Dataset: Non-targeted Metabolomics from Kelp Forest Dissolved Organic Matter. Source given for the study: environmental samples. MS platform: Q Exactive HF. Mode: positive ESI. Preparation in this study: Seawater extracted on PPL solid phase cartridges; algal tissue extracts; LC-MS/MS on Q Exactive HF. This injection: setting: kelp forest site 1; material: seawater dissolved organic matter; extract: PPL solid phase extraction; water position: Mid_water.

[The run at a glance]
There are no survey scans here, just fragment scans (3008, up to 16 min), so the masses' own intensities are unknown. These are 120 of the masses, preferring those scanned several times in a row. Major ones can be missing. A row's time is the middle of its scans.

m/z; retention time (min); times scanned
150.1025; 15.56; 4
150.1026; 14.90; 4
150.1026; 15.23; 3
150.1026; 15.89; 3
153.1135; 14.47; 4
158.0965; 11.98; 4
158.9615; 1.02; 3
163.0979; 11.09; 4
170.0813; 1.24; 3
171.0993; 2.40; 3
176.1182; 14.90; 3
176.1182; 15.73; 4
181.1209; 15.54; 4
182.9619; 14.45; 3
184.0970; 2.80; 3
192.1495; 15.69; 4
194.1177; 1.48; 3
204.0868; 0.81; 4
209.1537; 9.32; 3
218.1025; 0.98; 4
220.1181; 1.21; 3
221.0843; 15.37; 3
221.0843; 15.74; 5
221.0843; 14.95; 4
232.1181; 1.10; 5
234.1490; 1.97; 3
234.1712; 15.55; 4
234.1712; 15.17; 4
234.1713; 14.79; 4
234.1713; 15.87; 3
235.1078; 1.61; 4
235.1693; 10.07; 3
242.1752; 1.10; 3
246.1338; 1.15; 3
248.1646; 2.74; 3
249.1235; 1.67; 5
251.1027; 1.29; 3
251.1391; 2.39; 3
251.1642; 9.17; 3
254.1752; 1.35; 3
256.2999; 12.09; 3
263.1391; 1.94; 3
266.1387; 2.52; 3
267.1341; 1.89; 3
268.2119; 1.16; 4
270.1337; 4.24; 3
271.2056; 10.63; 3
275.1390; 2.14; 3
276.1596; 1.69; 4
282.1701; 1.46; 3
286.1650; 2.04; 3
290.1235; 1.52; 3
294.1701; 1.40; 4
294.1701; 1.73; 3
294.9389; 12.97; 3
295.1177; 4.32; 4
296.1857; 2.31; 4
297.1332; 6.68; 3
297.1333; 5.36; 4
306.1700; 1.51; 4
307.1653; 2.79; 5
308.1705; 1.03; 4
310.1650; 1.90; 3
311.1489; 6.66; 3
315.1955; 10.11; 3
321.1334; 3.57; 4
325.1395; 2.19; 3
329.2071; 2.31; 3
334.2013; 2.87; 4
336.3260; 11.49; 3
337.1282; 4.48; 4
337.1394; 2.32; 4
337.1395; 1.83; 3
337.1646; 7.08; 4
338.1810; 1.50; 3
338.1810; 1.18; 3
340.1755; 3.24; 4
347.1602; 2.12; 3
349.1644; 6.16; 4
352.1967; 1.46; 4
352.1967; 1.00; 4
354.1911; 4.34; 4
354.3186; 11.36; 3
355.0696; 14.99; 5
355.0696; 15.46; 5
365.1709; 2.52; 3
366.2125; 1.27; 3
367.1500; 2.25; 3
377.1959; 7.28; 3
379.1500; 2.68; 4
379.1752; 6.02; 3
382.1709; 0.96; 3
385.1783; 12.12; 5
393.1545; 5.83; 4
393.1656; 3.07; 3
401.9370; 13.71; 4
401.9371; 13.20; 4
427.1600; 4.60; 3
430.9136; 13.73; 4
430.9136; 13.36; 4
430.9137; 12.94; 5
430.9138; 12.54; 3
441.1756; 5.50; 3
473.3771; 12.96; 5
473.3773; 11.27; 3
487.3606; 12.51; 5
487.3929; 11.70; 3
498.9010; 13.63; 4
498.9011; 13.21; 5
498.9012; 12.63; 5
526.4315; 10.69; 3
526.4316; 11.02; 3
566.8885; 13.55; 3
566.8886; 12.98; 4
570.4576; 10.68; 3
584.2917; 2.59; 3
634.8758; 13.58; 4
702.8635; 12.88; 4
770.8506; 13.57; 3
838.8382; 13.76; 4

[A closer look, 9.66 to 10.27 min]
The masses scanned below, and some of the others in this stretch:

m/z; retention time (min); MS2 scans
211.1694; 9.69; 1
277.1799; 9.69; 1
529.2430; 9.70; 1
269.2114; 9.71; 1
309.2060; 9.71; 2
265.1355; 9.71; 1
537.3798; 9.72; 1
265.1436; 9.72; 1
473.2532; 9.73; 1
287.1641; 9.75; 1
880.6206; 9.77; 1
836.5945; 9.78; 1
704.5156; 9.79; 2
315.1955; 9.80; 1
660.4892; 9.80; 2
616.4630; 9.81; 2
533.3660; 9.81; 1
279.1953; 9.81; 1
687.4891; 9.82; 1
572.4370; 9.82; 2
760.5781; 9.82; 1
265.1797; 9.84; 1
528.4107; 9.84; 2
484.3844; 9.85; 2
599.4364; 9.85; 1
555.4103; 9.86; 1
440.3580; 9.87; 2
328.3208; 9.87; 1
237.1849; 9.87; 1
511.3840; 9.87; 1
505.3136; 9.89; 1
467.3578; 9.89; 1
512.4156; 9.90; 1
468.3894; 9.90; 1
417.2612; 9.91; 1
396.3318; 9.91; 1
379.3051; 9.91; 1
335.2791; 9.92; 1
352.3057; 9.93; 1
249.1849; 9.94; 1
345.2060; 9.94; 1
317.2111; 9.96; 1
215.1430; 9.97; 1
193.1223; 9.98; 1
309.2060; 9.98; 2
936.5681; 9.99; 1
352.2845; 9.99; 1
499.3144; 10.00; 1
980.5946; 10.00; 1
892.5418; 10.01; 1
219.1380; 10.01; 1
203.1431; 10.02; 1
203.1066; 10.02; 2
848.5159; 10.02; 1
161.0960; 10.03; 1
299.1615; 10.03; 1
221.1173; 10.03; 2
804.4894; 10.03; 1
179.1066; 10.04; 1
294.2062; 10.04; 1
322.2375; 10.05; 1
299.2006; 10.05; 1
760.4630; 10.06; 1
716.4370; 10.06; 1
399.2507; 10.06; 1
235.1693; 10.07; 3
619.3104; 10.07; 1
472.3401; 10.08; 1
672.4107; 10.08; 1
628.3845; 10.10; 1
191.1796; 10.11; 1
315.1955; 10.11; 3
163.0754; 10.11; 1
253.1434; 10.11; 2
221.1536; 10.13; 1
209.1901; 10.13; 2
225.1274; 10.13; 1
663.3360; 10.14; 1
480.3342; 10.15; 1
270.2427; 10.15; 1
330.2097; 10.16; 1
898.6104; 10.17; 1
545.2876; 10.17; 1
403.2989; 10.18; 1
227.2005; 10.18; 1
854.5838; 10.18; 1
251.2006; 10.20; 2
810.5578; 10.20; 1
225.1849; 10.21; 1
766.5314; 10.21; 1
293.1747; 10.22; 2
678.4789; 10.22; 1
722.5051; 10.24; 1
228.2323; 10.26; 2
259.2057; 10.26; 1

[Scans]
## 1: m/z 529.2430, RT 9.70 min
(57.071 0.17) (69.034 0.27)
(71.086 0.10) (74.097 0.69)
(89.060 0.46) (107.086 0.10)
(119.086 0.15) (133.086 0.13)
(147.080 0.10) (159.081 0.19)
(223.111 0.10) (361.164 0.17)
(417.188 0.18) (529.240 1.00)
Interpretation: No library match. Formula: undetermined. Low-mass fragments fit 147.080 C10H11O+, 133.086 C6H13O3+, 119.086 C9H11+, 107.086 C8H11+, 89.060 C4H9O2+.

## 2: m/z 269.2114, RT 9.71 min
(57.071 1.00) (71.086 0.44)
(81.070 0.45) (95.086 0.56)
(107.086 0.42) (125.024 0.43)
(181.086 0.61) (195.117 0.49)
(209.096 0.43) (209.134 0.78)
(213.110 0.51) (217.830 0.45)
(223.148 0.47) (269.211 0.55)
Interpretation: Tentative composition C16H29O3+.

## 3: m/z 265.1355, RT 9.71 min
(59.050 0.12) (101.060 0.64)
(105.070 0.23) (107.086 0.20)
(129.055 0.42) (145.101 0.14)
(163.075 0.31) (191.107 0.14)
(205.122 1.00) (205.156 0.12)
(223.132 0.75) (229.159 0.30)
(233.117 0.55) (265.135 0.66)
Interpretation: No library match. Formula: undetermined. Mass differences fit HCl to 229.159. Low-mass fragments fit 145.101 C11H13+, 107.086 C8H11+, 105.070 C8H9+.

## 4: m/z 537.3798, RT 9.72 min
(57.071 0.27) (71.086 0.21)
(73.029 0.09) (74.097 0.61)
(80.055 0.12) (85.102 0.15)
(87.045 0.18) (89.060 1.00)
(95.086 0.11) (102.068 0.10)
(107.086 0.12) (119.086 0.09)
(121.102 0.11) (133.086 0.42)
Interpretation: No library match. Formula: undetermined. Low-mass fragments fit 133.086 C6H13O3+, 121.102 C9H13+, 119.086 C9H11+, 107.086 C8H11+, 95.086 C7H11+, 89.060 C4H9O2+, 87.045 C4H7O2+, 85.102 C6H13+.

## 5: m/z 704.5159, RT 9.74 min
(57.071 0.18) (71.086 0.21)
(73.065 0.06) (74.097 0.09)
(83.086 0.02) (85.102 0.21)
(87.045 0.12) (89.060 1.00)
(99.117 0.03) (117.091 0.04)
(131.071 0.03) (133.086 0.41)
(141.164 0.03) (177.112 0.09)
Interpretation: [M+NH4]+ of C34H70O13; a weak lead is CCCCCCCCCCOCCOCCOCCOCCOCCOCCOCCOCCOCCOCCOCCOCCO or something close to it. (p = 0.58).
Fragment ions:
m/z 177.112 C8H17O4+
m/z 133.086 C6H13O3+
m/z 117.091 C6H13O2+
m/z 89.060 C4H9O2+
m/z 87.045 C4H7O2+
m/z 85.102 C6H13+
m/z 73.065 C4H9O+
m/z 71.086 C5H11+
m/z 57.071 C4H9+

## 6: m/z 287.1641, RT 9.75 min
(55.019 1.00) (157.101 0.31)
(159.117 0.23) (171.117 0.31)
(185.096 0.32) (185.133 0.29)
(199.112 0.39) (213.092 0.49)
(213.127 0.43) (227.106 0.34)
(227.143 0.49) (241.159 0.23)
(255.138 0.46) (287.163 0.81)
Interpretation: Ion formula C18H23O3+; adduct and structure open. (p = 0.99).
Fragment ions:
m/z 287.163 precursor
m/z 255.138 C17H19O2+ (CH4O lost)
m/z 241.159 C17H21O+ (CH2O2 lost)
m/z 227.143 C16H19O+ (C2H4O2 lost)
m/z 227.106 C15H15O2+ (C3H8O lost)
m/z 213.127 C15H17O+ (C3H6O2 lost)
m/z 213.092 C14H13O2+ (C4H10O lost)
m/z 199.112 C14H15O+ (C4H8O2 lost)
m/z 185.133 C14H17+ (C4H6O3 lost)
m/z 185.096 C13H13O+ (C5H10O2 lost)
m/z 171.117 C13H15+ (C5H8O3 lost)
m/z 159.117 C12H15+ (C6H8O3 lost)
m/z 157.101 C12H13+ (C6H10O3 lost)
m/z 55.019 C3H3O+

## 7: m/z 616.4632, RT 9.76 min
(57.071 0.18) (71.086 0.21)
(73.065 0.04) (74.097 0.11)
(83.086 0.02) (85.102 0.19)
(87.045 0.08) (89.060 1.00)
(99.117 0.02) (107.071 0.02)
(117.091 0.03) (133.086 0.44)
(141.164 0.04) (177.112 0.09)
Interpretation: Likely formula C30H62O11 ([M+NH4]+, ion C30H66NO11+). (p = 0.98).
Fragment ions:
m/z 177.112 C8H17O4+
m/z 133.086 C6H13O3+
m/z 89.060 C4H9O2+
m/z 87.045 C4H7O2+
m/z 85.102 C6H13+
m/z 73.065 C4H9O+
m/z 71.086 C5H11+
m/z 57.071 C4H9+
Structure candidates for C30H62O11 [M+NH4]+, most likely first:
46% CCCCCCCCCCOCCOCCOCCOCCOCCOCCOCCOCCOCCOCCO
54% none of these

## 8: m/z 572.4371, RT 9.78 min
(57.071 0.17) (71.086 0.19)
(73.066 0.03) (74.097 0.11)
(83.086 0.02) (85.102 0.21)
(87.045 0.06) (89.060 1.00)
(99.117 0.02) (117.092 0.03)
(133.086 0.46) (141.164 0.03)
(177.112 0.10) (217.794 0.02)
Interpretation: Ion formula C28H62NO10+; adduct and structure open. (p = 1.00).
Fragment ions:
m/z 177.112 C8H17O4+
m/z 133.086 C6H13O3+
m/z 89.060 C4H9O2+
m/z 87.045 C4H7O2+
m/z 85.102 C6H13+
m/z 71.086 C5H11+
m/z 57.071 C4H9+

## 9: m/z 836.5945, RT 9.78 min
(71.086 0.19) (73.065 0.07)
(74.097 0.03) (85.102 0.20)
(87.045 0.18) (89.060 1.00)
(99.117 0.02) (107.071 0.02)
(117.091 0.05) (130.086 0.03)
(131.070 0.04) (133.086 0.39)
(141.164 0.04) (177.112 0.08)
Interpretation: Likely formula C40H82O16 ([M+NH4]+, ion C40H86NO16+). (p = 0.91).
Fragment ions:
m/z 177.112 C8H17O4+
m/z 133.086 C6H13O3+
m/z 117.091 C6H13O2+
m/z 89.060 C4H9O2+
m/z 87.045 C4H7O2+
m/z 85.102 C6H13+
m/z 73.065 C4H9O+
m/z 71.086 C5H11+
Structure candidates for C40H82O16 [M+NH4]+, most likely first:
48% CCCCCCCCCCOCCOCCOCCOCCOCCOCCOCCOCCOCCOCCOCCOCCOCCOCCOCCO
52% none of these

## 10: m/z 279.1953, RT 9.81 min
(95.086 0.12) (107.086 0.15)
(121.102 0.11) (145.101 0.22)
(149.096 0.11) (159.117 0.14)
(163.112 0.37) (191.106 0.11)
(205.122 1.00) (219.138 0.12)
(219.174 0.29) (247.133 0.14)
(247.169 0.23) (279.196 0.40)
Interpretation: Ion formula C17H27O3+; adduct and structure open. (p = 1.00).
Fragment ions:
m/z 279.196 precursor
m/z 247.169 C16H23O2+ (CH4O lost)
m/z 219.174 C15H23O+ (C2H4O2 lost)
m/z 219.138 C14H19O2+ (C3H8O lost)
m/z 205.122 C13H17O2+ (C4H10O lost)
m/z 191.106 C12H15O2+ (C5H12O lost)
m/z 163.112 C11H15O+ (C6H12O2 lost)
m/z 159.117 C12H15+ (C5H12O3 lost)
m/z 149.096 C10H13O+ (C7H14O2 lost)
m/z 145.101 C11H13+ (C6H14O3 lost)
m/z 121.102 C9H13+ (C8H14O3 lost)
m/z 107.086 C8H11+ (C9H16O3 lost)
m/z 95.086 C7H11+ (C10H16O3 lost)

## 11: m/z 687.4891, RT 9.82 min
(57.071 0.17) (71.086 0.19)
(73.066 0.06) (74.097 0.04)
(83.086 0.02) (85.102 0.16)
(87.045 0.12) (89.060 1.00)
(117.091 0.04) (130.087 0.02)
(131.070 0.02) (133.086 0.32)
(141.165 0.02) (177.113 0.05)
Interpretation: Appears at about the same time as scan 5, and the two masses fit one molecule, C34H70O13, as [M+NH4]+ there and [M+H]+ here. That would make the ion C34H71O13+.
Fragment ions:
m/z 177.113 C8H17O4+
m/z 133.086 C6H13O3+
m/z 117.091 C6H13O2+
m/z 89.060 C4H9O2+
m/z 87.045 C4H7O2+
m/z 85.102 C6H13+
m/z 73.066 C4H9O+
m/z 71.086 C5H11+
m/z 57.071 C4H9+

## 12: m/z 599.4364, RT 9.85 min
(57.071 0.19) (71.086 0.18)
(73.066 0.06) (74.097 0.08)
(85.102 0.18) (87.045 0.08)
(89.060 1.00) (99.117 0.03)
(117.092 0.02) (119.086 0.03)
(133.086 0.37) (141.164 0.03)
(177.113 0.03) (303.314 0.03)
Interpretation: Comes out with scan 7, and together they fit one molecule, C30H62O11, as [M+NH4]+ there and [M+H]+ here. [M+H]+ of C30H62O11; a weak lead is CCCCCCCCCCOCCOCCOCCOCCOCCOCCOCCOCCOCCOCCO or something close to it. (p = 0.60). Likely class: Organooxygen compounds.
Fragment ions:
m/z 133.086 C6H13O3+
m/z 89.060 C4H9O2+
m/z 87.045 C4H7O2+
m/z 85.102 C6H13+
m/z 73.066 C4H9O+
m/z 71.086 C5H11+
m/z 57.071 C4H9+

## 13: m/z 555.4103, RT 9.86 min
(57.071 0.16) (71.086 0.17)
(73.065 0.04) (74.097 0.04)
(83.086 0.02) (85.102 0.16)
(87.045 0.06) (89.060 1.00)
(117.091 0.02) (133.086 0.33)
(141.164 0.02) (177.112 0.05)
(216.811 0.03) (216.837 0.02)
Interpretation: [M+H]+ of C28H58O10; a weak lead is CCCCCCCCCCOCCOCCOCCOCCOCCOCCOCCOCCOCCO or something close to it. (p = 0.53).
Fragment ions:
m/z 177.112 C8H17O4+
m/z 133.086 C6H13O3+
m/z 89.060 C4H9O2+
m/z 87.045 C4H7O2+
m/z 85.102 C6H13+
m/z 71.086 C5H11+
m/z 57.071 C4H9+

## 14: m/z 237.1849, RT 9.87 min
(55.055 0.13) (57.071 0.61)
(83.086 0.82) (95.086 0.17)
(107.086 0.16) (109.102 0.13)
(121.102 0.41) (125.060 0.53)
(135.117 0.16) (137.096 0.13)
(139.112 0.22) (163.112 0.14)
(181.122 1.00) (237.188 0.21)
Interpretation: Likely formula C15H24O2 ([M+H]+, ion C15H25O2+). (p = 0.97).
Fragment ions:
m/z 181.122 C11H17O2+ (C4H8 lost)
m/z 163.112 C11H15O+ (C4H10O lost)
m/z 139.112 C9H15O+ (C6H10O lost)
m/z 137.096 C9H13O+ (C6H12O lost)
m/z 135.117 C10H15+ (C5H10O2 lost)
m/z 125.060 C7H9O2+ (C8H16 lost)
m/z 121.102 C9H13+ (C6H12O2 lost)
m/z 109.102 C8H13+ (C7H12O2 lost)
m/z 107.086 C8H11+ (C7H14O2 lost)
m/z 95.086 C7H11+ (C8H14O2 lost)
m/z 83.086 C6H11+ (C9H14O2 lost)
m/z 57.071 C4H9+ (C11H16O2 lost)
m/z 55.055 C4H7+ (C11H18O2 lost)

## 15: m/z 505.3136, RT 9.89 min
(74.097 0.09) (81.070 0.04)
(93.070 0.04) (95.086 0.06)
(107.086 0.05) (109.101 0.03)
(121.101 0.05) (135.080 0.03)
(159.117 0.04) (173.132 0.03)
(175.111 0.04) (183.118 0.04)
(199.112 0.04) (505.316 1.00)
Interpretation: Ion formula C24H50KO8+; adduct and structure open. Another ion of the same compound would help confirm this. (p = 0.96).
Fragment ions:
m/z 505.316 precursor
m/z 199.112 C14H15O+
m/z 183.118 C14H15+
m/z 175.111 C12H15O+
m/z 173.132 C13H17+
m/z 159.117 C12H15+
m/z 135.080 C9H11O+
m/z 121.101 C9H13+
m/z 109.101 C8H13+
m/z 107.086 C8H11+
m/z 95.086 C7H11+
m/z 93.070 C7H9+
m/z 81.070 C6H9+

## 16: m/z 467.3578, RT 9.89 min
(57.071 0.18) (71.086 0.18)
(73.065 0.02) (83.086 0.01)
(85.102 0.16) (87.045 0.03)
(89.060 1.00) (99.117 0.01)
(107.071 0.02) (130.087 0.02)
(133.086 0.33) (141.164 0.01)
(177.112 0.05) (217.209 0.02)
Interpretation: [M+H]+ of C24H50O8; a weak lead is CCCCCCCCCCOCCOCCOCCOCCOCCOCCOCCO or something close to it. (p = 0.56).
Fragment ions:
m/z 177.112 C8H17O4+
m/z 133.086 C6H13O3+
m/z 89.060 C4H9O2+
m/z 85.102 C6H13+
m/z 71.086 C5H11+
m/z 57.071 C4H9+

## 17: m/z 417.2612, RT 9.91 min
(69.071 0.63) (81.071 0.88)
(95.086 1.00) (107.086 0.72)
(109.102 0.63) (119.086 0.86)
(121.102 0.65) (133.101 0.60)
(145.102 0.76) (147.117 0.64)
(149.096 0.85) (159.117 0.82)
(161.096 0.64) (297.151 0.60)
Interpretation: Ion formula C18H42O8P+; adduct and structure open. Another ion of the same compound would help confirm this. (p = 0.90).
Fragment ions:
m/z 161.096 C11H13O+
m/z 159.117 C12H15+
m/z 149.096 C10H13O+
m/z 147.117 C11H15+
m/z 145.102 C11H13+
m/z 133.101 C10H13+
m/z 121.102 C9H13+
m/z 119.086 C9H11+
m/z 109.102 C8H13+
m/z 107.086 C8H11+
m/z 95.086 C7H11+
m/z 81.071 C6H9+
m/z 69.071 C5H9+

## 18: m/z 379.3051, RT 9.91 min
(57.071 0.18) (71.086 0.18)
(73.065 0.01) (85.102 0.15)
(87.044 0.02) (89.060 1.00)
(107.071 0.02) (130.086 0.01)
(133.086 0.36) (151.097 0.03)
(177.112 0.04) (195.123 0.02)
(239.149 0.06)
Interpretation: [M+H]+ of C20H42O6; a weak lead is 2-[2-[2-[2-(2-decoxyethoxy)ethoxy]ethoxy]ethoxy]ethanol, CCCCCCCCCCOCCOCCOCCOCCOCCO or something close to it. (p = 0.63).
Fragment ions:
m/z 239.149 C10H23O6+ (C10H20 lost)
m/z 133.086 C6H13O3+
m/z 89.060 C4H9O2+
m/z 85.102 C6H13+
m/z 71.086 C5H11+
m/z 57.071 C4H9+

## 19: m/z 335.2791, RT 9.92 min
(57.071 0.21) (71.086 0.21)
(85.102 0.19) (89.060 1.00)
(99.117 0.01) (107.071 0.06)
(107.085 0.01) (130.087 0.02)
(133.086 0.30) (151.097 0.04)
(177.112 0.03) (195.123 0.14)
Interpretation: [M+H]+ of C18H38O5; a weak lead is 2-[2-[2-(2-decoxyethoxy)ethoxy]ethoxy]ethanol, CCCCCCCCCCOCCOCCOCCOCCO or something close to it. (p = 0.70). Likely class: Organooxygen compounds.
Fragment ions:
m/z 195.123 C8H19O5+ (C10H20 lost)
m/z 151.097 C6H15O4+ (C12H24O lost)
m/z 107.071 C4H11O3+
m/z 85.102 C6H13+
m/z 71.086 C5H11+
m/z 57.071 C4H9+

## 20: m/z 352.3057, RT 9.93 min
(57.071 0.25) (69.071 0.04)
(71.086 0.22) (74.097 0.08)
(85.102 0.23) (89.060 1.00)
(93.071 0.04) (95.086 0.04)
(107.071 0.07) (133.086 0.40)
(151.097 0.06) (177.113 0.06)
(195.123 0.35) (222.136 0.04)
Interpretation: Appears at about the same time as scan 19, and the two masses fit one molecule, C18H38O5, as [M+H]+ there and [M+NH4]+ here. So this ion is probably C18H42NO5+.
Fragment ions:
m/z 195.123 C8H19O5+ (C10H23N lost)
m/z 151.097 C6H15O4+
m/z 107.071 C4H11O3+
m/z 95.086 C7H11+
m/z 93.071 C7H9+
m/z 85.102 C6H13+
m/z 71.086 C5H11+
m/z 57.071 C4H9+
Structure candidates for C18H38O5 [M+NH4]+, most likely first:
44% 2-[2-[2-(2-decoxyethoxy)ethoxy]ethoxy]ethanol, CCCCCCCCCCOCCOCCOCCOCCO
4% 2-[2-[2-[2-(8-methylnonoxy)ethoxy]ethoxy]ethoxy]ethanol, CC(C)CCCCCCCOCCOCCOCCOCCO
52% none of these

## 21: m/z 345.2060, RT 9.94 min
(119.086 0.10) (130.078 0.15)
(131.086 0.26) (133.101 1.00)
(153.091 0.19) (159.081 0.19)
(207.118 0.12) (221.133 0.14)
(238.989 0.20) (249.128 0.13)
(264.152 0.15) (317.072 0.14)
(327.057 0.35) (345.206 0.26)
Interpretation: Ion formula C21H29O4+; adduct and structure open. (p = 1.00).
Fragment ions:
m/z 345.206 precursor
m/z 264.152 C19H20O+•
m/z 249.128 C18H17O+
m/z 159.081 C11H11O+ (C10H18O3 lost)
m/z 153.091 C9H13O2+ (C12H16O2 lost)
m/z 133.101 C10H13+
m/z 131.086 C10H11+
m/z 130.078 C10H10+•
m/z 119.086 C9H11+

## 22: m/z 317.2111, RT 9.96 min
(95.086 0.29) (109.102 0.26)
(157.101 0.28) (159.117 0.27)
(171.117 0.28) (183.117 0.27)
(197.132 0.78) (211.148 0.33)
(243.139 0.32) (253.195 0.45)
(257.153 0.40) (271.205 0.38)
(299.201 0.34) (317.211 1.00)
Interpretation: Ion formula C20H29O3+; adduct and structure open. (p = 1.00).
Fragment ions:
m/z 317.211 precursor
m/z 299.201 C20H27O2+ (H2O lost)
m/z 271.205 C19H27O+ (CH2O2 lost)
m/z 257.153 C17H21O2+ (C3H8O lost)
m/z 243.139 C16H19O2+ (C4H10O lost)
m/z 211.148 C16H19+ (C4H10O3 lost)
m/z 197.132 C15H17+ (C5H12O3 lost)
m/z 183.117 C14H15+ (C6H14O3 lost)
m/z 171.117 C13H15+ (C7H14O3 lost)
m/z 159.117 C12H15+ (C8H14O3 lost)
m/z 157.101 C12H13+ (C8H16O3 lost)
m/z 109.102 C8H13+
m/z 95.086 C7H11+

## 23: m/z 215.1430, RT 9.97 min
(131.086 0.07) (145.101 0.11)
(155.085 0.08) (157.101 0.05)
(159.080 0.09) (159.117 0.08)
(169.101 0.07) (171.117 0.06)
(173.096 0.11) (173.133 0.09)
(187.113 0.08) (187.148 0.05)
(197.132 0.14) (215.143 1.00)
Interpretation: Ion formula C15H19O+; adduct and structure open. (p = 1.00).
Fragment ions:
m/z 215.143 precursor
m/z 197.132 C15H17+ (H2O lost)
m/z 187.148 C14H19+ (CO lost)
m/z 187.113 C13H15O+ (C2H4 lost)
m/z 173.133 C13H17+ (C2H2O lost)
m/z 173.096 C12H13O+ (C3H6 lost)
m/z 171.117 C13H15+ (C2H4O lost)
m/z 169.101 C13H13+ (C2H6O lost)
m/z 159.117 C12H15+ (C3H4O lost)
m/z 159.080 C11H11O+ (C4H8 lost)
m/z 157.101 C12H13+ (C3H6O lost)
m/z 155.085 C12H11+ (C3H8O lost)
m/z 145.101 C11H13+ (C4H6O lost)
m/z 131.086 C10H11+ (C5H8O lost)

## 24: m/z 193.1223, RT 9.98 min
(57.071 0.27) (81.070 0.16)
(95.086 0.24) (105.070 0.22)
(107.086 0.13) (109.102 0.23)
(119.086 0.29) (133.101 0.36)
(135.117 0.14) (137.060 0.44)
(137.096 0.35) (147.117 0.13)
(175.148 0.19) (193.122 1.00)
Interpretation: Ion formula C12H17O2+; adduct and structure open. (p = 0.99).
Fragment ions:
m/z 193.122 precursor
m/z 147.117 C11H15+ (CH2O2 lost)
m/z 137.096 C9H13O+ (C3H4O lost)
m/z 137.060 C8H9O2+ (C4H8 lost)
m/z 135.117 C10H15+ (C2H2O2 lost)
m/z 133.101 C10H13+ (C2H4O2 lost)
m/z 119.086 C9H11+ (C3H6O2 lost)
m/z 109.102 C8H13+ (C4H4O2 lost)
m/z 107.086 C8H11+ (C4H6O2 lost)
m/z 105.070 C8H9+ (C4H8O2 lost)
m/z 95.086 C7H11+ (C5H6O2 lost)
m/z 81.070 C6H9+ (C6H8O2 lost)
m/z 57.071 C4H9+ (C8H8O2 lost)

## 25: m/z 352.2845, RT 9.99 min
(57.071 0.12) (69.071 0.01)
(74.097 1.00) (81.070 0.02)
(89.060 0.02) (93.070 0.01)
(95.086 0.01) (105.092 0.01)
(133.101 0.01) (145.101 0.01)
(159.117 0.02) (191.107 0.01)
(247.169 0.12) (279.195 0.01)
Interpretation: Ion formula C21H38NO3+; adduct and structure open. (p = 0.99).
Fragment ions:
m/z 57.071 C4H9+

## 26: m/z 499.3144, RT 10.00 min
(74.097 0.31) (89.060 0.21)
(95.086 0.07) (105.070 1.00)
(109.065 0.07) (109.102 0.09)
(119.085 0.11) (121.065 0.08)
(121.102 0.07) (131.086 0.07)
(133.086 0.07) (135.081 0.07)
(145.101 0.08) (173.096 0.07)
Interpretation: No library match. Formula: undetermined. Low-mass fragments fit 145.101 C11H13+, 135.081 C9H11O+, 133.086 C6H13O3+, 121.102 C9H13+, 121.065 C8H9O+, 119.085 C9H11+, 109.102 C8H13+, 109.065 C7H9O+, 105.070 C8H9+, 95.086 C7H11+.

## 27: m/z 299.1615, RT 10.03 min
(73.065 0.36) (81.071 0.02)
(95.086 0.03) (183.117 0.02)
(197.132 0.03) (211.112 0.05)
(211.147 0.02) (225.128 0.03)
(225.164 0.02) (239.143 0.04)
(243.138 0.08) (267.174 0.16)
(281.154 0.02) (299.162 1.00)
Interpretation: Ion formula C17H24NaO3+; adduct and structure open. Another ion of the same compound would help confirm this. (p = 0.98).
Fragment ions:
m/z 299.162 precursor
m/z 243.138 C16H19O2+
m/z 239.143 C17H19O+
m/z 225.164 C17H21+
m/z 225.128 C16H17O+
m/z 211.112 C15H15O+
m/z 197.132 C15H17+
m/z 183.117 C14H15+
m/z 95.086 C7H11+
m/z 81.071 C6H9+
m/z 73.065 C4H9O+

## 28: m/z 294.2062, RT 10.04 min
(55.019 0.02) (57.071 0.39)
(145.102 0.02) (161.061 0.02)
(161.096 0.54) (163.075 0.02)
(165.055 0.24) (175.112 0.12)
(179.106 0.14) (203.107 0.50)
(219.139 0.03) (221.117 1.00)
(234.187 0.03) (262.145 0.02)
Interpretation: Ion formula C17H28NO3+; adduct and structure open. (p = 1.00). Likely class: Benzene and substituted derivatives.
Fragment ions:
m/z 221.117 C13H17O3+ (C4H11N lost)
m/z 179.106 C11H15O2+ (C6H13NO lost)
m/z 175.112 C12H15O+ (C5H13NO2 lost)
m/z 165.055 C9H9O3+ (C8H19N lost)
m/z 161.096 C11H13O+ (C6H15NO2 lost)
m/z 57.071 C4H9+

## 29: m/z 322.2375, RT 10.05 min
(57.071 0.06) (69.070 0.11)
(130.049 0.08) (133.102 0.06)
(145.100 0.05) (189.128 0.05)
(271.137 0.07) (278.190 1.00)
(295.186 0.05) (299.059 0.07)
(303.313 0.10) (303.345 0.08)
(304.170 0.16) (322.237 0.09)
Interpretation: Tentative composition C19H32NO3+. Another ion of the same compound would help confirm this.

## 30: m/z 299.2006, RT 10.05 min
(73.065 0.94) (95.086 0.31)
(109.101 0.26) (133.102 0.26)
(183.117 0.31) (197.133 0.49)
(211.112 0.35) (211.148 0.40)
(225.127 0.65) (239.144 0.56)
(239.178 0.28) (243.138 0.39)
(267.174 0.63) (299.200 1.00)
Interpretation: Ion formula C20H27O2+; adduct and structure open. (p = 1.00).
Fragment ions:
m/z 299.200 precursor
m/z 267.174 C19H23O+ (CH4O lost)
m/z 243.138 C16H19O2+ (C4H8 lost)
m/z 239.144 C17H19O+ (C3H8O lost)
m/z 225.127 C16H17O+ (C4H10O lost)
m/z 211.148 C16H19+ (C4H8O2 lost)
m/z 211.112 C15H15O+ (C5H12O lost)
m/z 197.133 C15H17+ (C5H10O2 lost)
m/z 183.117 C14H15+ (C6H12O2 lost)
m/z 133.102 C10H13+ (C10H14O2 lost)
m/z 109.101 C8H13+ (C12H14O2 lost)
m/z 95.086 C7H11+
m/z 73.065 C4H9O+

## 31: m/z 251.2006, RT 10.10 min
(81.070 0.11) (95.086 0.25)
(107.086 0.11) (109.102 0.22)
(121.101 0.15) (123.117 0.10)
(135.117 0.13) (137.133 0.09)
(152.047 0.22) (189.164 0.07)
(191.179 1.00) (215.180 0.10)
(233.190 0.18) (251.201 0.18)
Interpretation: Likely formula C16H26O2 ([M+H]+, ion C16H27O2+). (p = 0.79).
Fragment ions:
m/z 251.201 precursor
m/z 233.190 C16H25O+ (H2O lost)
m/z 215.180 C16H23+ (2 H2O lost)
m/z 191.179 C14H23+ (C2H4O2 lost)
m/z 189.164 C14H21+ (C2H6O2 lost)
m/z 137.133 C10H17+ (C6H10O2 lost)
m/z 135.117 C10H15+ (C6H12O2 lost)
m/z 123.117 C9H15+ (C7H12O2 lost)
m/z 121.101 C9H13+ (C7H14O2 lost)
m/z 109.102 C8H13+ (C8H14O2 lost)
m/z 107.086 C8H11+ (C8H16O2 lost)
m/z 95.086 C7H11+ (C9H16O2 lost)
m/z 81.070 C6H9+ (C10H18O2 lost)
Structure candidates for C16H26O2 [M+H]+, most likely first:
25% Sclareolide, CC1(C)CCCC2(C)C1CCC1(C)OC(=O)CC12
7% CC1CCC2C(C)(C)CCCC23CC(=O)OC13C
4% CC1CCC2=C(CCCC2(C)C)C1(C)CC(=O)O
3% CC1(C)CCCC2(C)C3CCC(=O)OC3CCC12
61% none of these

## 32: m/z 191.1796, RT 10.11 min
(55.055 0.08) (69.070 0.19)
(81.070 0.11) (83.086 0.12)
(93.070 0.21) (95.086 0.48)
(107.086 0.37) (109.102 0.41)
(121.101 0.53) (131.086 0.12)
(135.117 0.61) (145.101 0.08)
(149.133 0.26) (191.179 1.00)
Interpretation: Ion formula C14H23+; adduct and structure open. (p = 1.00).
Fragment ions:
m/z 191.179 precursor
m/z 149.133 C11H17+ (C3H6 lost)
m/z 135.117 C10H15+ (C4H8 lost)
m/z 121.101 C9H13+ (C5H10 lost)
m/z 109.102 C8H13+ (C6H10 lost)
m/z 107.086 C8H11+ (C6H12 lost)
m/z 95.086 C7H11+ (C7H12 lost)
m/z 93.070 C7H9+ (C7H14 lost)
m/z 83.086 C6H11+ (C8H12 lost)
m/z 81.070 C6H9+ (C8H14 lost)
m/z 69.070 C5H9+ (C9H14 lost)
m/z 55.055 C4H7+ (C10H16 lost)

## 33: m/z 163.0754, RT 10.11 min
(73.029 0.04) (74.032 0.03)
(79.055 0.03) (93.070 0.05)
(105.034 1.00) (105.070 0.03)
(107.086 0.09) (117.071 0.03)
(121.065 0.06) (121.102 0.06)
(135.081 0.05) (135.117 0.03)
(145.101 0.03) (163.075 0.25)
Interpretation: Ion formula C10H11O2+; adduct and structure open. (p = 1.00).
Fragment ions:
m/z 163.075 precursor
m/z 135.081 C9H11O+ (CO lost)
m/z 121.065 C8H9O+ (C2H2O lost)
m/z 107.086 C8H11+ (C2O2 lost)
m/z 105.034 C7H5O+ (C3H6O lost)
m/z 93.070 C7H9+ (C3H2O2 lost)
m/z 73.029 C3H5O2+ (C7H6 lost)

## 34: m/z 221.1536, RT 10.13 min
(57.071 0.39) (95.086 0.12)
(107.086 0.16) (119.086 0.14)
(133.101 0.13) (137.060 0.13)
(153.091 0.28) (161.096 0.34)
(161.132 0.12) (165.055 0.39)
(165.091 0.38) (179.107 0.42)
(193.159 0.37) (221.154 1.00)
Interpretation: Likely formula C14H20O2 ([M+H]+, ion C14H21O2+). (p = 0.71).
Fragment ions:
m/z 221.154 precursor
m/z 193.159 C13H21O+ (CO lost)
m/z 179.107 C11H15O2+ (C3H6 lost)
m/z 165.091 C10H13O2+ (C4H8 lost)
m/z 161.132 C12H17+ (C2H4O2 lost)
m/z 161.096 C11H13O+ (C3H8O lost)
m/z 153.091 C9H13O2+ (C5H8 lost)
m/z 137.060 C8H9O2+ (C6H12 lost)
m/z 133.101 C10H13+ (C4H8O2 lost)
m/z 119.086 C9H11+ (C5H10O2 lost)
m/z 107.086 C8H11+ (C6H10O2 lost)
m/z 95.086 C7H11+ (C7H10O2 lost)
m/z 57.071 C4H9+ (C10H12O2 lost)
Structure candidates for C14H20O2 [M+H]+, most likely first:
9% 2,6-Di-tert-butyl-1,4-benzoquinone, CC(C)(C)C1=CC(=O)C=C(C(C)(C)C)C1=O
4% 3,5-Di-tert-butyl-o-benzoquinone, CC(C)(C)C1=CC(=O)C(=O)C(C(C)(C)C)=C1
87% none of these

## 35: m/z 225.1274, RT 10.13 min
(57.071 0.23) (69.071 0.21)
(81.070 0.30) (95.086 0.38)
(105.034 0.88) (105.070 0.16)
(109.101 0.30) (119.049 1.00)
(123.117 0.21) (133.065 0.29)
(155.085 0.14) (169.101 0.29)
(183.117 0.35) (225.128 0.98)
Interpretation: Ion formula C16H17O+; adduct and structure open. (p = 0.99).
Fragment ions:
m/z 225.128 precursor
m/z 183.117 C14H15+ (C2H2O lost)
m/z 169.101 C13H13+ (C3H4O lost)
m/z 155.085 C12H11+ (C4H6O lost)
m/z 133.065 C9H9O+ (C7H8 lost)
m/z 119.049 C8H7O+ (C8H10 lost)
m/z 109.101 C8H13+ (C8H4O lost)
m/z 105.070 C8H9+ (C8H8O lost)
m/z 105.034 C7H5O+ (C9H12 lost)
m/z 95.086 C7H11+ (C9H6O lost)
m/z 81.070 C6H9+ (C10H8O lost)
m/z 69.071 C5H9+ (C11H8O lost)
m/z 57.071 C4H9+ (C12H8O lost)

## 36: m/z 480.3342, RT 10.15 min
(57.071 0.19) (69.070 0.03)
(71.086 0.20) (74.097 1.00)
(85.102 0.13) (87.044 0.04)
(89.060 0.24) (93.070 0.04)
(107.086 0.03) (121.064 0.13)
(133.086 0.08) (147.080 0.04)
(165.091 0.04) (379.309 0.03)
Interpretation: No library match. Formula: undetermined. Low-mass fragments fit 133.086 C6H13O3+, 89.060 C4H9O2+, 85.102 C6H13+, 74.097 C4H12N+, 71.086 C5H11+.

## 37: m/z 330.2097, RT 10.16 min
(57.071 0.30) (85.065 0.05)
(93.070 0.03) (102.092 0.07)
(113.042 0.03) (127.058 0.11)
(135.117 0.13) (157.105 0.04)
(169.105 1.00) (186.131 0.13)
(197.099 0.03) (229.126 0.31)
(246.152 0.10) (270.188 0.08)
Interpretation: Likely formula C17H31NO3S ([M+H]+, ion C17H32NO3S+). (p = 0.91).
Fragment ions:
m/z 270.188 C15H28NOS+ (C2H4O2 lost)
m/z 246.152 C12H24NO2S+ (C5H8O lost)
m/z 229.126 C12H21O2S+ (C5H11NO lost)
m/z 186.131 C10H20NS+ (C7H12O3 lost)
m/z 169.105 C10H17S+ (C7H15NO3 lost)
m/z 135.117 C10H15+ (C7H17NO3S lost)
m/z 127.058 C7H11S+
m/z 102.092 C5H12NO+
m/z 85.065 C5H9O+
m/z 57.071 C4H9+

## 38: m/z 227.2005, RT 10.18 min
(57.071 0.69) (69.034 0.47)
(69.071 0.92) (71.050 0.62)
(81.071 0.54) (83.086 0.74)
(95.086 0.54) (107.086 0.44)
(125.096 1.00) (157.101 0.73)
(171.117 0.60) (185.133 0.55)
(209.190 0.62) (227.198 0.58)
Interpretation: Ion formula C14H27O2+; adduct and structure open. May be an in-source fragment. (p = 1.00).
Fragment ions:
m/z 227.198 precursor
m/z 209.190 C14H25O+ (H2O lost)
m/z 125.096 C8H13O+ (C6H14O lost)
m/z 107.086 C8H11+
m/z 95.086 C7H11+ (C7H16O2 lost)
m/z 83.086 C6H11+ (C8H16O2 lost)
m/z 81.071 C6H9+ (C8H18O2 lost)
m/z 71.050 C4H7O+ (C10H20O lost)
m/z 69.071 C5H9+ (C9H18O2 lost)
m/z 69.034 C4H5O+ (C10H22O lost)
m/z 57.071 C4H9+ (C10H18O2 lost)

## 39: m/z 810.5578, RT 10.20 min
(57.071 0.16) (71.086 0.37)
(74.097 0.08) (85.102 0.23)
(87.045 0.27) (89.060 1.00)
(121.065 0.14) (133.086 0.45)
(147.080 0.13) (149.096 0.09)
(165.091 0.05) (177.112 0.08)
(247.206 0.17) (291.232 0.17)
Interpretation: Likely formula C41H76O14 ([M+NH4]+, ion C41H80NO14+). (p = 0.93). Likely class: Phenol ethers.
Fragment ions:
m/z 291.232 C19H31O2+
m/z 247.206 C17H27O+
m/z 177.112 C8H17O4+
m/z 165.091 C10H13O2+
m/z 149.096 C10H13O+
m/z 147.080 C10H11O+
m/z 133.086 C6H13O3+
m/z 121.065 C8H9O+
m/z 89.060 C4H9O2+
m/z 87.045 C4H7O2+
m/z 85.102 C6H13+
m/z 71.086 C5H11+
m/z 57.071 C4H9+
Structure candidates for C41H76O14 [M+NH4]+, most likely first:
46% CCCCCCCCCc1ccc(OCCOCCOCCOCCOCCOCCOCCOCCOCCOCCOCCOCCOCCO)cc1
7% CCCCCCC(C)(C)c1ccc(OCCOCCOCCOCCOCCOCCOCCOCCOCCOCCOCCOCCOCCO)cc1
5% CCC(C)CCC(CC)c1ccc(OCCOCCOCCOCCOCCOCCOCCOCCOCCOCCOCCOCCOCCO)cc1
4% CCCCCC(C)(CC)c1ccc(OCCOCCOCCOCCOCCOCCOCCOCCOCCOCCOCCOCCOCCO)cc1
38% none of these

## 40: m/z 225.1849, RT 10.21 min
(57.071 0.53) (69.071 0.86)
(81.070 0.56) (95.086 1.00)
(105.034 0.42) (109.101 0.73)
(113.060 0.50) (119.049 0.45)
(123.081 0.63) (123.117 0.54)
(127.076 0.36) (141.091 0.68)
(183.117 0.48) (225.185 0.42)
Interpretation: Ion formula C14H25O2+; adduct and structure open. (p = 0.99).
Fragment ions:
m/z 225.185 precursor
m/z 141.091 C8H13O2+ (C6H12 lost)
m/z 127.076 C7H11O2+ (C7H14 lost)
m/z 123.117 C9H15+ (C5H10O2 lost)
m/z 123.081 C8H11O+ (C6H14O lost)
m/z 113.060 C6H9O2+ (C8H16 lost)
m/z 109.101 C8H13+ (C6H12O2 lost)
m/z 95.086 C7H11+ (C7H14O2 lost)
m/z 81.070 C6H9+ (C8H16O2 lost)
m/z 69.071 C5H9+ (C9H16O2 lost)
m/z 57.071 C4H9+ (C10H16O2 lost)

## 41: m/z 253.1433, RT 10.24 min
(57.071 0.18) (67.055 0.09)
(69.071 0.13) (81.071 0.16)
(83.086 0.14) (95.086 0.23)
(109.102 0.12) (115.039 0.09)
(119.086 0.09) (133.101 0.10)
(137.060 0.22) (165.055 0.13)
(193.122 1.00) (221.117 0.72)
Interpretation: Ion formula C14H21O4+; adduct and structure open. May be an in-source fragment. (p = 1.00).
Fragment ions:
m/z 221.117 C13H17O3+ (CH4O lost)
m/z 193.122 C12H17O2+ (C2H4O2 lost)
m/z 165.055 C9H9O3+ (C5H12O lost)
m/z 137.060 C8H9O2+ (C6H12O2 lost)
m/z 133.101 C10H13+ (C4H8O4 lost)
m/z 119.086 C9H11+ (C5H10O4 lost)
m/z 115.039 C5H7O3+ (C9H14O lost)
m/z 109.102 C8H13+ (C6H8O4 lost)
m/z 95.086 C7H11+ (C7H10O4 lost)
m/z 83.086 C6H11+ (C8H10O4 lost)
m/z 81.071 C6H9+ (C8H12O4 lost)
m/z 69.071 C5H9+ (C9H12O4 lost)
m/z 67.055 C5H7+ (C9H14O4 lost)
m/z 57.071 C4H9+ (C10H12O4 lost)

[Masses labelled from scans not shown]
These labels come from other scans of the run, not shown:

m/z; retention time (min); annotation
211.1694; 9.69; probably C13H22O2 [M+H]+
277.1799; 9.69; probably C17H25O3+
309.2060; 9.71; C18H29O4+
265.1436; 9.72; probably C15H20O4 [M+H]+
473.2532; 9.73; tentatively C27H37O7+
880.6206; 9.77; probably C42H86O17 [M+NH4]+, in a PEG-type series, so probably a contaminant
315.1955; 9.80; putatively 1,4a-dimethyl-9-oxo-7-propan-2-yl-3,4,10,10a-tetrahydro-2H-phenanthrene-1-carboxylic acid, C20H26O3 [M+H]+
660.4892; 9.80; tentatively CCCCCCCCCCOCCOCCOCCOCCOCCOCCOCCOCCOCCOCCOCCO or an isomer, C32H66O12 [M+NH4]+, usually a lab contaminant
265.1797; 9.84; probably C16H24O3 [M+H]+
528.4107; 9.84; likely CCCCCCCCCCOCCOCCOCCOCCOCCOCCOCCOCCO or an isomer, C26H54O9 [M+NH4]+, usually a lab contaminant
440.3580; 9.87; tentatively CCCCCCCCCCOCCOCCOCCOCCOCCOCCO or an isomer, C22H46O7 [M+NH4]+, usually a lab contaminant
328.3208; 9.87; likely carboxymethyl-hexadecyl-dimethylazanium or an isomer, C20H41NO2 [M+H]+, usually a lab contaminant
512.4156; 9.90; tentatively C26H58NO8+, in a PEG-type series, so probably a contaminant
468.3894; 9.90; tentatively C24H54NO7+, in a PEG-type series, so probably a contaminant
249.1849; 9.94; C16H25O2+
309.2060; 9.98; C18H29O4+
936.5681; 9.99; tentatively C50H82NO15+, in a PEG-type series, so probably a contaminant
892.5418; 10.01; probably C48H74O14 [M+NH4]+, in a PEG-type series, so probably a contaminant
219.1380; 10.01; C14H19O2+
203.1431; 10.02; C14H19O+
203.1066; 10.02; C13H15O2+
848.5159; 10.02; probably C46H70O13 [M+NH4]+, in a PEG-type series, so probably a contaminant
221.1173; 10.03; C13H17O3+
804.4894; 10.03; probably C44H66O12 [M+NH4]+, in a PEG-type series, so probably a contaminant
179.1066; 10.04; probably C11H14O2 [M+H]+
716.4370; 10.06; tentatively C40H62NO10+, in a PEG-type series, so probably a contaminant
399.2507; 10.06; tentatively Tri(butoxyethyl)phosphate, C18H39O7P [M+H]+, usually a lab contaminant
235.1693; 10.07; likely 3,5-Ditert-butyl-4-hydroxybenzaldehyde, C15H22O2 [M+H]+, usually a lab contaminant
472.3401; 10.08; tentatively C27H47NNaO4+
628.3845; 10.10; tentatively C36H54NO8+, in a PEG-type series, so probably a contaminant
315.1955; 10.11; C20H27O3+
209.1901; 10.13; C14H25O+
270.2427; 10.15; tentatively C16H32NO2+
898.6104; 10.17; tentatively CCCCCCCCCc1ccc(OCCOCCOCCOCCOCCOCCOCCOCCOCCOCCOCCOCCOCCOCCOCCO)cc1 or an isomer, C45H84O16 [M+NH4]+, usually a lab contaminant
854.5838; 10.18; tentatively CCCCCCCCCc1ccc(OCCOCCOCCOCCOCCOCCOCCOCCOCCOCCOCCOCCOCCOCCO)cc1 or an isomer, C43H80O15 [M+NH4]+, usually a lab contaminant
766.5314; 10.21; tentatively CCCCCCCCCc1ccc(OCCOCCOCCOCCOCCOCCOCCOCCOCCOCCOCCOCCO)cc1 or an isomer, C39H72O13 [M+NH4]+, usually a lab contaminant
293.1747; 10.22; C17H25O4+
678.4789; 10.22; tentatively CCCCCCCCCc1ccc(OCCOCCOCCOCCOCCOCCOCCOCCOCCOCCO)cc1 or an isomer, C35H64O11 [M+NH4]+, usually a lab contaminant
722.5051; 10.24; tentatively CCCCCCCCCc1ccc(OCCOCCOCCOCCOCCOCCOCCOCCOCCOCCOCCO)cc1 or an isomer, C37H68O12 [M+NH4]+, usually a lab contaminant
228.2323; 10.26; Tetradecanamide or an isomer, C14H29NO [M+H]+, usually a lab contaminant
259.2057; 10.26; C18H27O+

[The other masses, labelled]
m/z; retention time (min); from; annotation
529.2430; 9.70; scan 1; no label
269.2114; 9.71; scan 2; tentatively C16H29O3+
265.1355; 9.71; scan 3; no label
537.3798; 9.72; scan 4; no label
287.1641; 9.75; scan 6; C18H23O3+
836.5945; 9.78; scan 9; probably C40H82O16 [M+NH4]+, in a PEG-type series, so probably a contaminant
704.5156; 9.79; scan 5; tentatively CCCCCCCCCCOCCOCCOCCOCCOCCOCCOCCOCCOCCOCCOCCOCCO or an isomer, C34H70O13 [M+NH4]+, usually a lab contaminant
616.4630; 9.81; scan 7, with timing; probably [M+NH4]+ of the molecule that gives 599.4364 (tentatively CCCCCCCCCCOCCOCCOCCOCCOCCOCCOCCOCCOCCOCCO or an isomer), usually a lab contaminant
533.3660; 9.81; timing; probably [M+Na]+ of the molecule that gives 528.4107 (likely CCCCCCCCCCOCCOCCOCCOCCOCCOCCOCCOCCO or an isomer), usually a lab contaminant
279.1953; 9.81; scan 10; C17H27O3+
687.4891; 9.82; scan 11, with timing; probably [M+H]+ of the molecule that gives 704.5156 (C34H70O13), usually a lab contaminant
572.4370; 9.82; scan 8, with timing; probably [M+NH4]+ of the molecule that gives 555.4103 (tentatively CCCCCCCCCCOCCOCCOCCOCCOCCOCCOCCOCCOCCO or an isomer), usually a lab contaminant
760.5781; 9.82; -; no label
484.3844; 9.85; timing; probably [M+NH4]+ of the molecule that gives 467.3578 (tentatively CCCCCCCCCCOCCOCCOCCOCCOCCOCCOCCO or an isomer), usually a lab contaminant
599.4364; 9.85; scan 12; tentatively CCCCCCCCCCOCCOCCOCCOCCOCCOCCOCCOCCOCCOCCO or an isomer, C30H62O11 [M+H]+, usually a lab contaminant
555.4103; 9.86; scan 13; tentatively CCCCCCCCCCOCCOCCOCCOCCOCCOCCOCCOCCOCCO or an isomer, C28H58O10 [M+H]+, usually a lab contaminant
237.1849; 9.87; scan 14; probably C15H24O2 [M+H]+
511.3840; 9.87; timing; probably [M+H]+ of the molecule that gives 528.4107 (likely CCCCCCCCCCOCCOCCOCCOCCOCCOCCOCCOCCO or an isomer), usually a lab contaminant
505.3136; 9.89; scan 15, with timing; probably [M+K]+ of the molecule that gives 467.3578 (tentatively CCCCCCCCCCOCCOCCOCCOCCOCCOCCOCCO or an isomer), usually a lab contaminant
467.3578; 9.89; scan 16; tentatively CCCCCCCCCCOCCOCCOCCOCCOCCOCCOCCO or an isomer, C24H50O8 [M+H]+, usually a lab contaminant
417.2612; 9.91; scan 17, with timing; probably C18H42O8P+, though it may just be [M+K]+ of the molecule that gives 379.3051 (C20H42O6), usually a lab contaminant
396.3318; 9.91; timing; probably [M+NH4]+ of the molecule that gives 379.3051 (C20H42O6), usually a lab contaminant
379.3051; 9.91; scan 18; tentatively 2-[2-[2-[2-(2-decoxyethoxy)ethoxy]ethoxy]ethoxy]ethanol or an isomer, C20H42O6 [M+H]+, usually a lab contaminant
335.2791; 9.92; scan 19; tentatively 2-[2-[2-(2-decoxyethoxy)ethoxy]ethoxy]ethanol or an isomer, C18H38O5 [M+H]+, usually a lab contaminant
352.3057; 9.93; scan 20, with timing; probably [M+NH4]+ of the molecule that gives 335.2791 (C18H38O5), usually a lab contaminant
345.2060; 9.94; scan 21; C21H29O4+
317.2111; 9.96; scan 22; C20H29O3+
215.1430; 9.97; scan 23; C15H19O+
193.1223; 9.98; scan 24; C12H17O2+
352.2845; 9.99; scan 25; C21H38NO3+
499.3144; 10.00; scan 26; no label
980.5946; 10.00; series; likely a PEG-type polymer or detergent, in a series 44.026 Da apart in neutral mass
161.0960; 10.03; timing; probably [M+H-H2O]+ of the molecule that gives 179.1066 (C11H14O2)
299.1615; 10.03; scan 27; probably C17H24NaO3+
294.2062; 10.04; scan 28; C17H28NO3+
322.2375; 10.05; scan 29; tentatively C19H32NO3+
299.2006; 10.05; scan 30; C20H27O2+
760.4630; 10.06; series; likely a PEG-type polymer or detergent, in a series 44.026 Da apart in neutral mass
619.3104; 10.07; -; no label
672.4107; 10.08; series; likely a PEG-type polymer or detergent, in a series 44.026 Da apart in neutral mass
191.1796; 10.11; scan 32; C14H23+
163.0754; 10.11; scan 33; C10H11O2+
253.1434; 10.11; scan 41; C14H21O4+
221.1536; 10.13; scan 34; probably C14H20O2 [M+H]+
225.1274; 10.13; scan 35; C16H17O+
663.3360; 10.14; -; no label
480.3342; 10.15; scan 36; no label
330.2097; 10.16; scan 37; probably C17H31NO3S [M+H]+
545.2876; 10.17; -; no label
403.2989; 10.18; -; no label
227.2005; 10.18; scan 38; C14H27O2+
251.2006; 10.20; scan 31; probably C16H26O2 [M+H]+
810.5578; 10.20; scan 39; probably C41H76O14 [M+NH4]+, in a PEG-type series, so probably a contaminant
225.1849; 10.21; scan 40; C14H25O2+

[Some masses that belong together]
- At 9.79 min, 2 masses probably come from one molecule, tentatively CCCCCCCCCCOCCOCCOCCOCCOCCOCCOCCOCCOCCOCCOCCOCCO or an isomer (C34H70O13), usually a lab contaminant: 704.5156 [M+NH4]+ and 687.4891 [M+H]+.
- At 9.84 min, 3 masses probably come from one molecule, likely CCCCCCCCCCOCCOCCOCCOCCOCCOCCOCCOCCO or an isomer (C26H54O9), usually a lab contaminant: 528.4107 [M+NH4]+, 511.3840 [M+H]+ and 533.3660 [M+Na]+.
- At 9.85 min, 2 masses probably come from one molecule, tentatively CCCCCCCCCCOCCOCCOCCOCCOCCOCCOCCOCCOCCOCCO or an isomer (C30H62O11), usually a lab contaminant: 599.4364 [M+H]+ and 616.4630 [M+NH4]+.
- At 9.86 min, 2 masses probably come from one molecule, tentatively CCCCCCCCCCOCCOCCOCCOCCOCCOCCOCCOCCOCCO or an isomer (C28H58O10), usually a lab contaminant: 555.4103 [M+H]+ and 572.4370 [M+NH4]+.
- At 9.89 min, 3 masses probably come from one molecule, tentatively CCCCCCCCCCOCCOCCOCCOCCOCCOCCOCCO or an isomer (C24H50O8), usually a lab contaminant: 467.3578 [M+H]+, 484.3844 [M+NH4]+ and 505.3136 [M+K]+.
- At 9.91 min, 2 masses probably come from one molecule, tentatively 2-[2-[2-[2-(2-decoxyethoxy)ethoxy]ethoxy]ethoxy]ethanol or an isomer (C20H42O6), usually a lab contaminant: 379.3051 [M+H]+ and 396.3318 [M+NH4]+.
- At 9.92 min, 2 masses probably come from one molecule, tentatively 2-[2-[2-(2-decoxyethoxy)ethoxy]ethoxy]ethanol or an isomer (C18H38O5), usually a lab contaminant: 335.2791 [M+H]+ and 352.3057 [M+NH4]+.
- At 10.04 min, 2 masses probably come from one molecule, C11H14O2: 179.1066 [M+H]+ and 161.0960 [M+H-H2O]+.